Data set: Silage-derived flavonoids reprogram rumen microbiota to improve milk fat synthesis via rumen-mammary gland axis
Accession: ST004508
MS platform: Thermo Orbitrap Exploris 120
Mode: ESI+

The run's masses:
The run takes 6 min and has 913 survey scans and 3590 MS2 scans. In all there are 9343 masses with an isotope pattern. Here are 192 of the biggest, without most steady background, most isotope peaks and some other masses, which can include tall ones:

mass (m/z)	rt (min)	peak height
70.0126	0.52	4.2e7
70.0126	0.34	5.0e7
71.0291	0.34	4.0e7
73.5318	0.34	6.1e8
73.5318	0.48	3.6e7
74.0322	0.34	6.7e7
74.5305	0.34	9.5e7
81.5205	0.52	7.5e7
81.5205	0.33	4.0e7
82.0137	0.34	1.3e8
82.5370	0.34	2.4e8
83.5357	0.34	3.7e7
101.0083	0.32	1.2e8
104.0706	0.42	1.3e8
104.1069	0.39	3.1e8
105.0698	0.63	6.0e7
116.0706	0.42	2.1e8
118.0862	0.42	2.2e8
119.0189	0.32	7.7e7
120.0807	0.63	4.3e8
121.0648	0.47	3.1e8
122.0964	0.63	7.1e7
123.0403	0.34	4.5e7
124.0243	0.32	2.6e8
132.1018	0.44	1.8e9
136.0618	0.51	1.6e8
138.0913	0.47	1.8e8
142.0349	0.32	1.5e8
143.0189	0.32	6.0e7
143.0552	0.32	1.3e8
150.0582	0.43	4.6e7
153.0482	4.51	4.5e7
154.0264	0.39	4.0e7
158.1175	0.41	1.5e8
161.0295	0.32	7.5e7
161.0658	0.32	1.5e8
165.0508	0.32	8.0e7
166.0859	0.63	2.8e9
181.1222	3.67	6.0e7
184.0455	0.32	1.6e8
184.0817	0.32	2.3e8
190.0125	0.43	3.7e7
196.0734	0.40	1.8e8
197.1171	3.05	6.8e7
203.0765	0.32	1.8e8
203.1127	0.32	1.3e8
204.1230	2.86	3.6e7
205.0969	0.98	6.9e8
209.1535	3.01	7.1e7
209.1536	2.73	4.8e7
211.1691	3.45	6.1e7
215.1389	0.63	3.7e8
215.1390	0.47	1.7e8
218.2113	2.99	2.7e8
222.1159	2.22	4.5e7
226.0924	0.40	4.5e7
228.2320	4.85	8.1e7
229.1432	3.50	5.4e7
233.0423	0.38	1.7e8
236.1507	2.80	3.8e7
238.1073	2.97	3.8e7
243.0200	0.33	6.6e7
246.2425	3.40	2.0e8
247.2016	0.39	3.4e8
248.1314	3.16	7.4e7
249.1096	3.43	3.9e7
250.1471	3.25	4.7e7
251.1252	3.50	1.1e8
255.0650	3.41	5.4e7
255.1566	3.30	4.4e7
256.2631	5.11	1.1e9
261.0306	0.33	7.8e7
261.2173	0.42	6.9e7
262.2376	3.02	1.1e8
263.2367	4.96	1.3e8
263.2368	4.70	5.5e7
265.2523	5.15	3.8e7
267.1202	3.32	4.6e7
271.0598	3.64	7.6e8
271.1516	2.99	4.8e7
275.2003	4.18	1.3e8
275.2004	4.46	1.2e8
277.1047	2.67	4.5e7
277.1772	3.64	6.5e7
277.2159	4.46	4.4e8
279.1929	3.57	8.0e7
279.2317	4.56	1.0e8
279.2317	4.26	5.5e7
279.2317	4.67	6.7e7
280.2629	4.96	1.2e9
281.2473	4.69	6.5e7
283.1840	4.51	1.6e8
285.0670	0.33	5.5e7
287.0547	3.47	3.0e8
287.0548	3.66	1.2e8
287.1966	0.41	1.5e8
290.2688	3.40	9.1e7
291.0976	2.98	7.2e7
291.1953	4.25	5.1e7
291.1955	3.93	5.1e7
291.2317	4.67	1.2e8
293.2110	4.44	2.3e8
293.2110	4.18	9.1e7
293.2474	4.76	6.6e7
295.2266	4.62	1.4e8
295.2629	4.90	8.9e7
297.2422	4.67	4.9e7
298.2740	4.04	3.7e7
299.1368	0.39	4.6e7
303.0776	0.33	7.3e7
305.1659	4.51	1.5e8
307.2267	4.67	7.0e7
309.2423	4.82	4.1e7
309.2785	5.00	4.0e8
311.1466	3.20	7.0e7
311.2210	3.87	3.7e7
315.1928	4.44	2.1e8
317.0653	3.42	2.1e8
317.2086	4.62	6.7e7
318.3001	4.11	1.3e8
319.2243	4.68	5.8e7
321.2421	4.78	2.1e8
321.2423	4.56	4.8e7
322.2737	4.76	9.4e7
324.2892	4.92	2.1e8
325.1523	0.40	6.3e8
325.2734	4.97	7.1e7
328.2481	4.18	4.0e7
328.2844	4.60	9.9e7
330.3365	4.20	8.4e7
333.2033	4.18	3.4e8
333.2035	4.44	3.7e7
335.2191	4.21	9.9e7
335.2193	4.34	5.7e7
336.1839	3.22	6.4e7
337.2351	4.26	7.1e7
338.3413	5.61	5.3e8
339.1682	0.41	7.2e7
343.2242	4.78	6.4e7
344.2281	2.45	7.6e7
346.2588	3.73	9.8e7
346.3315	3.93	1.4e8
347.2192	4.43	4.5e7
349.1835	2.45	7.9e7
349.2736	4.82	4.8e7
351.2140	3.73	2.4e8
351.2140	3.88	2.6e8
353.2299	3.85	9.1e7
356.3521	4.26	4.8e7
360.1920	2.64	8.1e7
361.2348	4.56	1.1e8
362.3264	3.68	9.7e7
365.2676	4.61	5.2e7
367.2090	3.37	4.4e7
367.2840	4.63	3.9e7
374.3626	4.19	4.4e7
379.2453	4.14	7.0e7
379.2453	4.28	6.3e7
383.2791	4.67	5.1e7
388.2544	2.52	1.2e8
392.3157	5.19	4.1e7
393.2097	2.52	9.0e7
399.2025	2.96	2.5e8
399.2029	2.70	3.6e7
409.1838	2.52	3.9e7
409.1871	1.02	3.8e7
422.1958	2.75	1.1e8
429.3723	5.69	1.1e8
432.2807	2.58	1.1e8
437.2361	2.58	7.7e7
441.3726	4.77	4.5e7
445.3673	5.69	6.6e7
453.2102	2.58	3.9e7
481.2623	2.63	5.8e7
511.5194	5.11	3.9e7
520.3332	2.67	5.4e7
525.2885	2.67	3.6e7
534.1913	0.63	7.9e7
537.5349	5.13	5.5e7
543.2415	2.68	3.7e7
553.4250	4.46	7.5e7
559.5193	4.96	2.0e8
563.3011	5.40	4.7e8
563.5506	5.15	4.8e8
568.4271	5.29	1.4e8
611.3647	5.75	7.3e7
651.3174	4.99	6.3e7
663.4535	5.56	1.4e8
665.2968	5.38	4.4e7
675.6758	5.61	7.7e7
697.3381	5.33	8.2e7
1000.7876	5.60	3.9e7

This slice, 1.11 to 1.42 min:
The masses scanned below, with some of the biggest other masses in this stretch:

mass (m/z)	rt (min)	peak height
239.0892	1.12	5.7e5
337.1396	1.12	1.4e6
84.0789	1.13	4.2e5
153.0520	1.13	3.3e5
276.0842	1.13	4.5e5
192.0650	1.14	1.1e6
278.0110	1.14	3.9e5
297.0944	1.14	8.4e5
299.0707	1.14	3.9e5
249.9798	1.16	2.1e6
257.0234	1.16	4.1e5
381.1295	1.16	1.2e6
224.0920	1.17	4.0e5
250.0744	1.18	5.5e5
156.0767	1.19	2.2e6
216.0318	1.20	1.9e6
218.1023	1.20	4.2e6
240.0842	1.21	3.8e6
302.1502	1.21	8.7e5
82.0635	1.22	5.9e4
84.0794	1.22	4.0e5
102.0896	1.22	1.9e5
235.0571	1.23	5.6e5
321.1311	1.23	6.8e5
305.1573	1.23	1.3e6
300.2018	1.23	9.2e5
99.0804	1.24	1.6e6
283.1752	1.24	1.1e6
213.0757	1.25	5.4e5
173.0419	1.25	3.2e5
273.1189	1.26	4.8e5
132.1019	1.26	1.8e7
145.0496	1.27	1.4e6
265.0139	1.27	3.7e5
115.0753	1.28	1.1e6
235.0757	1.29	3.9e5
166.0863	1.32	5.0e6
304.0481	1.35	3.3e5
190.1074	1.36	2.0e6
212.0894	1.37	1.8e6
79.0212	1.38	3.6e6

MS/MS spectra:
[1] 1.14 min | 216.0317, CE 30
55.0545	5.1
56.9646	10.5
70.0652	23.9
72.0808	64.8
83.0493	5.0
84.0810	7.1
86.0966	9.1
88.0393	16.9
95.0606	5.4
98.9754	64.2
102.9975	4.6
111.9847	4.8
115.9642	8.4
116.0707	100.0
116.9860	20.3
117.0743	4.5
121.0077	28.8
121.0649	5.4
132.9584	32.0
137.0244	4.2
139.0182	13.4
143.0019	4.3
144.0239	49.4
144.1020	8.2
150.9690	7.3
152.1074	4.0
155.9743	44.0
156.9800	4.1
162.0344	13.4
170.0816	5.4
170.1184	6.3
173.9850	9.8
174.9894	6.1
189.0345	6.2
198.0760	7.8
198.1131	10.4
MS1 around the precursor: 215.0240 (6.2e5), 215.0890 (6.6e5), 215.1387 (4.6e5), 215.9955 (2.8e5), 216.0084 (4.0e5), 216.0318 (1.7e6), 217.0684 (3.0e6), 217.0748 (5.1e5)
By mass alone: 121.0649 C8H9O+, 88.0393 C3H6NO2+, 70.0652 C4H8N+, 55.0545 C4H7+. Commonly read as 70.0652 (proline immonium), though other structures fit. Formula: undetermined. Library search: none.

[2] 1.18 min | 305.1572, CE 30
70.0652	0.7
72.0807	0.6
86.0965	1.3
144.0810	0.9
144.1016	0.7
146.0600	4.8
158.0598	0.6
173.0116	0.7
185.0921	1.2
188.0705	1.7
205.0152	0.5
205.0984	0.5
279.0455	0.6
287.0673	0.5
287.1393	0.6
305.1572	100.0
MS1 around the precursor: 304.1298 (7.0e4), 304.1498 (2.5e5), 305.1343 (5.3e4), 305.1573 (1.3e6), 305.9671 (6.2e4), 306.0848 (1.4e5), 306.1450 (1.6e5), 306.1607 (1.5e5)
By mass alone: 144.1016 C7H14NO2+, 86.0965 C5H12N+, 72.0807 C4H10N+, 70.0652 C4H8N+. Commonly read as 86.0965 (leucine or isoleucine immonium), though other structures fit. Formula: undetermined. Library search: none.

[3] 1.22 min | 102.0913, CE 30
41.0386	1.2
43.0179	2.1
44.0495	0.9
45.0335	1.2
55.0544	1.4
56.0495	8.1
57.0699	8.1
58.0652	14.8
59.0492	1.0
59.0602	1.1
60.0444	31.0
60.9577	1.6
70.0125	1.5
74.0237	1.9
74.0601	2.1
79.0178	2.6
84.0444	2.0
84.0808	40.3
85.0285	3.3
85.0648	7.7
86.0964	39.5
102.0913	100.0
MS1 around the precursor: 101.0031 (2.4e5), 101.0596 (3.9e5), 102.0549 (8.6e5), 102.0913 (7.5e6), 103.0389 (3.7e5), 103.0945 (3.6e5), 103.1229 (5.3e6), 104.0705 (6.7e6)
Ion formula C5H12NO+; adduct and structure open. Confidence 0.98.
Fragment ions:
- m/z 102.0913 precursor
- m/z 85.0648 C5H9O+ (loss of NH3)
- m/z 84.0808 C5H10N+ (loss of H2O)
- m/z 74.0601 C3H8NO+ (loss of C2H4)
- m/z 60.0444 C2H6NO+ (loss of C3H6)
- m/z 58.0652 C3H8N+ (loss of C2H4O)
- m/z 57.0699 C4H9+ (loss of CH3NO)
- m/z 56.0495 C3H6N+ (loss of C2H6O)
- m/z 43.0179 C2H3O+ (loss of C3H9N)

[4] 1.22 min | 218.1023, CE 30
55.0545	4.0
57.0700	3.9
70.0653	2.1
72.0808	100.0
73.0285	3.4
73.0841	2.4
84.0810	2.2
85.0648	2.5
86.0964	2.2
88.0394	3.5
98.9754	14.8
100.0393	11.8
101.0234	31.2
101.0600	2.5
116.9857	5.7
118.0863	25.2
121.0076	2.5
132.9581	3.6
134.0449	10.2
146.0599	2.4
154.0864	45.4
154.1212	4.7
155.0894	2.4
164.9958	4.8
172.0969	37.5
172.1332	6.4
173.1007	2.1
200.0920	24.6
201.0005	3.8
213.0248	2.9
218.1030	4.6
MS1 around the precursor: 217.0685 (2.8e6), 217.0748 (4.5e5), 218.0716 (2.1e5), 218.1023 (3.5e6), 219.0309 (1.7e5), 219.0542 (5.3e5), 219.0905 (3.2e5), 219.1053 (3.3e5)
[M+H]+ of C9H15NO5, probably 2-(3-carboxypropanoylamino)-3-methylbutanoic acid, CC(C)C(NC(=O)CCC(=O)O)C(=O)O. Confidence 0.71. Class: Carboxylic acids and derivatives.
Fragment ions:
- m/z 218.1030 precursor
- m/z 200.0920 C9H14NO4+ (loss of H2O)
- m/z 172.0969 C8H14NO3+ (loss of CH2O2)
- m/z 154.0864 C8H12NO2+ (loss of CH2O2 + H2O)
- m/z 134.0449 C4H8NO4+ (loss of C5H8O)
- m/z 118.0863 C5H12NO2+ (piece *NC(C(=O)O)C(C)C)
- m/z 101.0234 C4H5O3+ (piece *C(=O)CCC(=O)O)
- m/z 100.0393 C4H6NO2+ (loss of C5H10O3)
- m/z 72.0808 C4H10N+ valine immonium
- m/z 55.0545 C4H7+ (loss of C5H9NO5)
Chance of each structure for C9H15NO5 [M+H]+:
- 2-(3-carboxypropanoylamino)-3-methylbutanoic acid, CC(C)C(NC(=O)CCC(=O)O)C(=O)O: 0.71
- something else: 0.29

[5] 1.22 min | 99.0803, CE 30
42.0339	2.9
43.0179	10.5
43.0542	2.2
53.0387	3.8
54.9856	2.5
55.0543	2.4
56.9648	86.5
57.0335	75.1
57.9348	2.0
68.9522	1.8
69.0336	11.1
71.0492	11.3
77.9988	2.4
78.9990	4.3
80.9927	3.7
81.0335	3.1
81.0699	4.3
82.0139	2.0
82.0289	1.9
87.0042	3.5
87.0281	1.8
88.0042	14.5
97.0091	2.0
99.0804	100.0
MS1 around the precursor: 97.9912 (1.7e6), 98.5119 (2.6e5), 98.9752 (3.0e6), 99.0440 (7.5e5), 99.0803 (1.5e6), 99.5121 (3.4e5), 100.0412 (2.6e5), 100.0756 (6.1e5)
Ion C6H11O+, likely [M+H]+ of C6H10O; structure open. Confidence 0.76. The spectrum may be mixed.
Fragment ions:
- m/z 99.0804 precursor
- m/z 81.0699 C6H9+ (loss of H2O)
- m/z 71.0492 C4H7O+ (loss of C2H4)
- m/z 69.0336 C4H5O+ (loss of C2H6)
- m/z 57.0335 C3H5O+ (loss of C3H6)
- m/z 53.0387 C4H5+ (loss of C2H6O)
- m/z 43.0179 C2H3O+ (loss of C4H8)

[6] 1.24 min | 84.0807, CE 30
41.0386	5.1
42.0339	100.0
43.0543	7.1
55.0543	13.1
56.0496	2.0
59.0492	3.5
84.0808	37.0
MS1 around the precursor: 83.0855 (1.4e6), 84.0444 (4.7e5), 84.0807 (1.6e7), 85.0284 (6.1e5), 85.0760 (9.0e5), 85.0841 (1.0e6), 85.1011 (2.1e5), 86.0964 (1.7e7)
Ion formula C5H10N+; adduct and structure open. Confidence 0.99. Class: Organonitrogen compounds. Possibly formed in the source.
Fragment ions:
- m/z 84.0808 precursor
- m/z 55.0543 C4H7+ (loss of CH3N)
- m/z 43.0543 C3H7+ (loss of C2H3N)
- m/z 42.0339 C2H4N+ (loss of C3H6)
- m/z 41.0386 C3H5+ (loss of C2H5N)

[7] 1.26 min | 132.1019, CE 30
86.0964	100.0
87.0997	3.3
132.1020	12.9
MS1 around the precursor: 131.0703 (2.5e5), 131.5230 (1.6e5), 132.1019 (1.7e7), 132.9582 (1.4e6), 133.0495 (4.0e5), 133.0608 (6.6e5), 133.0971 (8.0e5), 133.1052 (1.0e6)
Ion formula C6H14NO2+; adduct and structure open. Confidence 1.00. Class: Carboxylic acids and derivatives.
Fragment ions:
- m/z 132.1020 precursor
- m/z 86.0964 C5H12N+ (loss of CH2O2)

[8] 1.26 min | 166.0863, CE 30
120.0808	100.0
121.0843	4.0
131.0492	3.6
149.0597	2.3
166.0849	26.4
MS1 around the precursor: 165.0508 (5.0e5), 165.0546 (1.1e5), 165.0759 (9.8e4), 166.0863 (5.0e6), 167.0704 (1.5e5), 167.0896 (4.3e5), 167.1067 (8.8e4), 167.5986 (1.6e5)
C9H11NO2, seen as [M+H]+. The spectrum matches Phenylalanine, NC(Cc1ccccc1)C(=O)O (MSI level 2). Belongs to Carboxylic acids and derivatives.
Fragment ions:
- m/z 166.0849 precursor
- m/z 149.0597 C9H9O2+ (loss of NH3)
- m/z 131.0492 C9H7O+ (loss of H2O + NH3)
- m/z 120.0808 C8H10N+ (loss of CH2O2)

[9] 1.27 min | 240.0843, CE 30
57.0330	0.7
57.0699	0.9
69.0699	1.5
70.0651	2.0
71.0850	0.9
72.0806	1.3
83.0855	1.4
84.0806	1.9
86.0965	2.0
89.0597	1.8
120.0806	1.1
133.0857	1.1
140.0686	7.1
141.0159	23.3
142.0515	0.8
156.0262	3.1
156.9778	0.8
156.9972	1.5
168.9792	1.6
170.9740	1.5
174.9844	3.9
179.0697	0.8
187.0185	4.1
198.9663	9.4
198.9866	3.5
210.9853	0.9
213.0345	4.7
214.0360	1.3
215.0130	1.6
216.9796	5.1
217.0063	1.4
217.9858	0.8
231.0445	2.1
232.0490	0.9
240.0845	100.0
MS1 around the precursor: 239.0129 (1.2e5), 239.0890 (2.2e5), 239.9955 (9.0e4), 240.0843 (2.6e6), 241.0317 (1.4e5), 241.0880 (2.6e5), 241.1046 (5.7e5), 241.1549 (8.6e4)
Appears at about the same time as scan 4, and the two masses fit one molecule, C9H15NO5, as [M+H]+ there and [M+Na]+ here. That would make the ion C9H15NNaO5+.
Fragment ions:
- m/z 240.0845 precursor
- m/z 156.0262 C4H7NNaO4+ (loss of C5H8O)
- m/z 141.0159 C4H6NaO4+ (loss of C5H9NO)
- m/z 140.0686 C5H11NNaO2+ (loss of C4H4O3)
- m/z 133.0857 C6H13O3+ (loss of C3H2NNaO2)
- m/z 120.0806 C8H10N+
- m/z 89.0597 C4H9O2+ (loss of C5H6NNaO3)
- m/z 86.0965 C5H12N+ (loss of C4H3NaO5)
- m/z 84.0806 C5H10N+ (loss of C4H5NaO5)
- m/z 83.0855 C6H11+ (loss of C3H4NNaO5)
- m/z 72.0806 C4H10N+ (loss of C5H5NaO5)
- m/z 70.0651 C4H8N+ (loss of C5H7NaO5)
- m/z 69.0699 C5H9+ (loss of C4H6NNaO5)
Chance of each structure for C9H15NO5 [M+Na]+:
- 2-(3-carboxypropanoylamino)-3-methylbutanoic acid, CC(C)C(NC(=O)CCC(=O)O)C(=O)O: 0.23
- something else: 0.77

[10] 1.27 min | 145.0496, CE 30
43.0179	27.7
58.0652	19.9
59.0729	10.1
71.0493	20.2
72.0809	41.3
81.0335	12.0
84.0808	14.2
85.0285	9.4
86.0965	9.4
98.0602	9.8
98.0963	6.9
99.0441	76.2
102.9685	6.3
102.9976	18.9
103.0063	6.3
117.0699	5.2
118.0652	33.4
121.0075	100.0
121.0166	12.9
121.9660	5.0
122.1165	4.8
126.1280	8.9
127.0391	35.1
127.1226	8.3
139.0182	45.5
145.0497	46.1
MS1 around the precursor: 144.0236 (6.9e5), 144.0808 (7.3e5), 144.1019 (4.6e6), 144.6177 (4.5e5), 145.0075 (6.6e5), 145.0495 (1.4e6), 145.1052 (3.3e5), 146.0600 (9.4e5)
Mass differences fit H2O to 127.0391, CH2O2 to 99.0441. By mass alone: 127.0391 C6H7O3+, 99.0441 C5H7O2+, 85.0285 C4H5O2+, 81.0335 C5H5O+, 71.0493 C4H7O+, 43.0179 C2H3O+. Formula: undetermined. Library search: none. The spectrum may be mixed.

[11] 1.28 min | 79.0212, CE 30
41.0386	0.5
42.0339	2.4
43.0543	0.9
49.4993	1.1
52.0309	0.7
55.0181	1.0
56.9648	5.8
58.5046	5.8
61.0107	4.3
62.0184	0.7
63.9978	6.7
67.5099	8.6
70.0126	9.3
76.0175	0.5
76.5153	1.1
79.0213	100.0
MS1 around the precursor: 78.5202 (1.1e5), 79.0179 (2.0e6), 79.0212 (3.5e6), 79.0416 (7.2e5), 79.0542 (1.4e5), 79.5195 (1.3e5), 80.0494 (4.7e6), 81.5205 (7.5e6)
[M+H]+ of C2H6OS, probably Dimethyl sulfoxide, C[S+](C)[O-].

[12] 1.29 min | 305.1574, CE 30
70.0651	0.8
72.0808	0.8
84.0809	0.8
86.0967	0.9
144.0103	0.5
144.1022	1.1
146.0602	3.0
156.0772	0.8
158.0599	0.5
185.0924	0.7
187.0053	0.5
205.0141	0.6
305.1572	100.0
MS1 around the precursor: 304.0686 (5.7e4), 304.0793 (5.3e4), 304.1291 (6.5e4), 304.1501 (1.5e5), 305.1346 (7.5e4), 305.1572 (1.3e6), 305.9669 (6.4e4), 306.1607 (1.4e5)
Precursor ion composition C10H21N6O5+; no structure assigned.
Fragment ions:
- m/z 305.1572 precursor
- m/z 185.0924 C8H13N2O3+ (loss of C2H8N4O2)
- m/z 156.0772 C6H10N3O2+ (loss of C4H11N3O3)
- m/z 144.1022 C7H14NO2+ (loss of C3H7N5O3)
- m/z 86.0967 C5H12N+
- m/z 84.0809 C5H10N+
- m/z 72.0808 C4H10N+
- m/z 70.0651 C4H8N+

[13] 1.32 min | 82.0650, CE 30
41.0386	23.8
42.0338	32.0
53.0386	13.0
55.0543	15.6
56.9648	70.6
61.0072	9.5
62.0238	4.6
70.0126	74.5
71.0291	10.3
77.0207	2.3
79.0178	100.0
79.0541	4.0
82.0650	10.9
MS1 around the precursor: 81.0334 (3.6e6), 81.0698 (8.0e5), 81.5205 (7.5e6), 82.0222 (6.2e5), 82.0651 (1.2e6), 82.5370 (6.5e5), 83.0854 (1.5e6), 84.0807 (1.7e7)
Ion formula probably C5H8N+. The call may need more than this one scan. Much of the strong signal is not assigned to this ion. The spectrum may be mixed.

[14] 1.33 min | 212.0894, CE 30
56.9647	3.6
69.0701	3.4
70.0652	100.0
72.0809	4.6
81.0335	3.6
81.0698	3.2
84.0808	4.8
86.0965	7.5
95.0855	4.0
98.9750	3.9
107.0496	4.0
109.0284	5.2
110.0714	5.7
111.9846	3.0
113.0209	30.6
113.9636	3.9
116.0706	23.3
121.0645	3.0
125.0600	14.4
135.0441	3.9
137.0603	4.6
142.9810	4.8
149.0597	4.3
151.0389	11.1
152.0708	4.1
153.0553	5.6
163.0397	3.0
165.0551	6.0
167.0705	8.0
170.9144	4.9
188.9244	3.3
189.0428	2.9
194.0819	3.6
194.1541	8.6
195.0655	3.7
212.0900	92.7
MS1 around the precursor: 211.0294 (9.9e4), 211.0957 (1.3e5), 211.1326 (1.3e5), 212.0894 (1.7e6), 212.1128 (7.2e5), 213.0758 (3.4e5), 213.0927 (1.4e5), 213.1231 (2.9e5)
Tentatively N-Lactoyl-valine (N-Lac-Val), CC(O)C(=O)NC(C(=O)O)C(C)C or a related isomer (C8H15NO4, [M+Na]+). Confidence 0.54. Class: Carboxylic acids and derivatives.
Fragment ions:
- m/z 212.0900 precursor
- m/z 153.0553 C8H9O3+
- m/z 152.0708 C8H10NO2+
- m/z 137.0603 C8H9O2+
- m/z 125.0600 C7H9O2+
- m/z 116.0706 C5H10NO2+ (loss of C3H5NaO2)
- m/z 113.0209 C3H6NaO3+ (loss of C5H9NO)
- m/z 109.0284 C6H5O2+
- m/z 107.0496 C7H7O+
- m/z 86.0965 C5H12N+ (loss of C3H3NaO4)
- m/z 84.0808 C5H10N+ (loss of C3H5NaO4)
- m/z 72.0809 C4H10N+ (loss of C4H5NaO4)
- m/z 70.0652 C4H8N+ (loss of C4H7NaO4)
Chance of each structure for C8H15NO4 [M+Na]+:
- N-Lactoyl-valine (N-Lac-Val), CC(O)C(=O)NC(C(=O)O)C(C)C: 0.46
- CCCC(NC(=O)C(C)O)C(=O)O (in silico): 0.03
- something else: 0.51

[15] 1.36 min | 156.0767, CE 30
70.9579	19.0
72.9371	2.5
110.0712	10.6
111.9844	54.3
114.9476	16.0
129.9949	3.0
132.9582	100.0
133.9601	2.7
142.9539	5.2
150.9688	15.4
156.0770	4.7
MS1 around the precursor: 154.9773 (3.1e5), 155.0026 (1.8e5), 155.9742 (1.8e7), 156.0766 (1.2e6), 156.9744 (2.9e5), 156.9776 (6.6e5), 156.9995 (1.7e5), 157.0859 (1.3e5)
Likely inorganic or metal-containing ion. Confidence 0.80. The spectrum may be mixed.

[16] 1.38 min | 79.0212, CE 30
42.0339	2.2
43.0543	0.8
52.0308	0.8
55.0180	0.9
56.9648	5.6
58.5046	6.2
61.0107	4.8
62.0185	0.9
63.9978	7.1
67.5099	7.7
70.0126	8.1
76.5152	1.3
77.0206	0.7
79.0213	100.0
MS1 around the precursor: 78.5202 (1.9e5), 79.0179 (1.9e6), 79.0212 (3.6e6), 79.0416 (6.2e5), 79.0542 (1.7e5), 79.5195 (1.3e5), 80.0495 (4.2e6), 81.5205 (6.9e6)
[M+H]+ of C2H6OS, probably Dimethyl sulfoxide, C[S+](C)[O-].

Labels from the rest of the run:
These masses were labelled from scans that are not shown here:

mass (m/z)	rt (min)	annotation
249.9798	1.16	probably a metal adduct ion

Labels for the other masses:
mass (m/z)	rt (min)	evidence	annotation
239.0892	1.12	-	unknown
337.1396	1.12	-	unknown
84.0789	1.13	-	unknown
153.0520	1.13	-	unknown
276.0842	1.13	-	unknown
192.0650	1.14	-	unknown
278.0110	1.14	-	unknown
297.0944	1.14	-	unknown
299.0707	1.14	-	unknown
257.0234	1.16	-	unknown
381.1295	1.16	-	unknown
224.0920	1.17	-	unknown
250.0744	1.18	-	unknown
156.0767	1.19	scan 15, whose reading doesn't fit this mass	unknown
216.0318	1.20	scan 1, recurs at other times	unknown (perhaps background, or a peak's tail)
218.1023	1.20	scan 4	likely 2-(3-carboxypropanoylamino)-3-methylbutanoic acid, C9H15NO5 [M+H]+
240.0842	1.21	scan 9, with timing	probably [M+Na]+ of the molecule that gives 218.1023 (C9H15NO5)
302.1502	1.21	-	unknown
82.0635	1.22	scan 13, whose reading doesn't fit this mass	unknown
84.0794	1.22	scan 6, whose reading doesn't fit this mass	unknown
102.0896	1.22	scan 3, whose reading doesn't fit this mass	unknown
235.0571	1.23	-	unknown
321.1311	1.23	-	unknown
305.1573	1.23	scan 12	C10H21N6O5+
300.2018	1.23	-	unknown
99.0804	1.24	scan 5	probably C6H10O [M+H]+ (the spectrum may be mixed)
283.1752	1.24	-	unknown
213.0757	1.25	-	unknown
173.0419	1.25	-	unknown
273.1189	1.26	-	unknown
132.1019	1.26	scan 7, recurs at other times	C6H14NO2+ (perhaps background, or a peak's tail)
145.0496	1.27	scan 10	unknown
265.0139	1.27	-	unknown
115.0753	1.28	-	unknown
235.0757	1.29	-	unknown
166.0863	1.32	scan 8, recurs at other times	putatively Phenylalanine, C9H11NO2 [M+H]+ (perhaps background, or a peak's tail)
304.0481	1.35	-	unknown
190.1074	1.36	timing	probably [M+H]+ of the molecule that gives 212.0894 (tentatively N-Lactoyl-valine (N-Lac-Val) or an isomer)
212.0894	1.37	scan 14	tentatively N-Lactoyl-valine (N-Lac-Val) or an isomer, C8H15NO4 [M+Na]+
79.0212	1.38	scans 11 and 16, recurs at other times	likely Dimethyl sulfoxide, C2H6OS [M+H]+, usually a lab contaminant (perhaps background, or a peak's tail)

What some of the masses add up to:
- At 1.20 min, 2 masses probably come from one molecule, likely 2-(3-carboxypropanoylamino)-3-methylbutanoic acid (C9H15NO5): 218.1023 [M+H]+ and 240.0842 [M+Na]+.
- At 1.37 min, 2 masses probably come from one molecule, tentatively N-Lactoyl-valine (N-Lac-Val) or an isomer (C8H15NO4): 212.0894 [M+Na]+ and 190.1074 [M+H]+.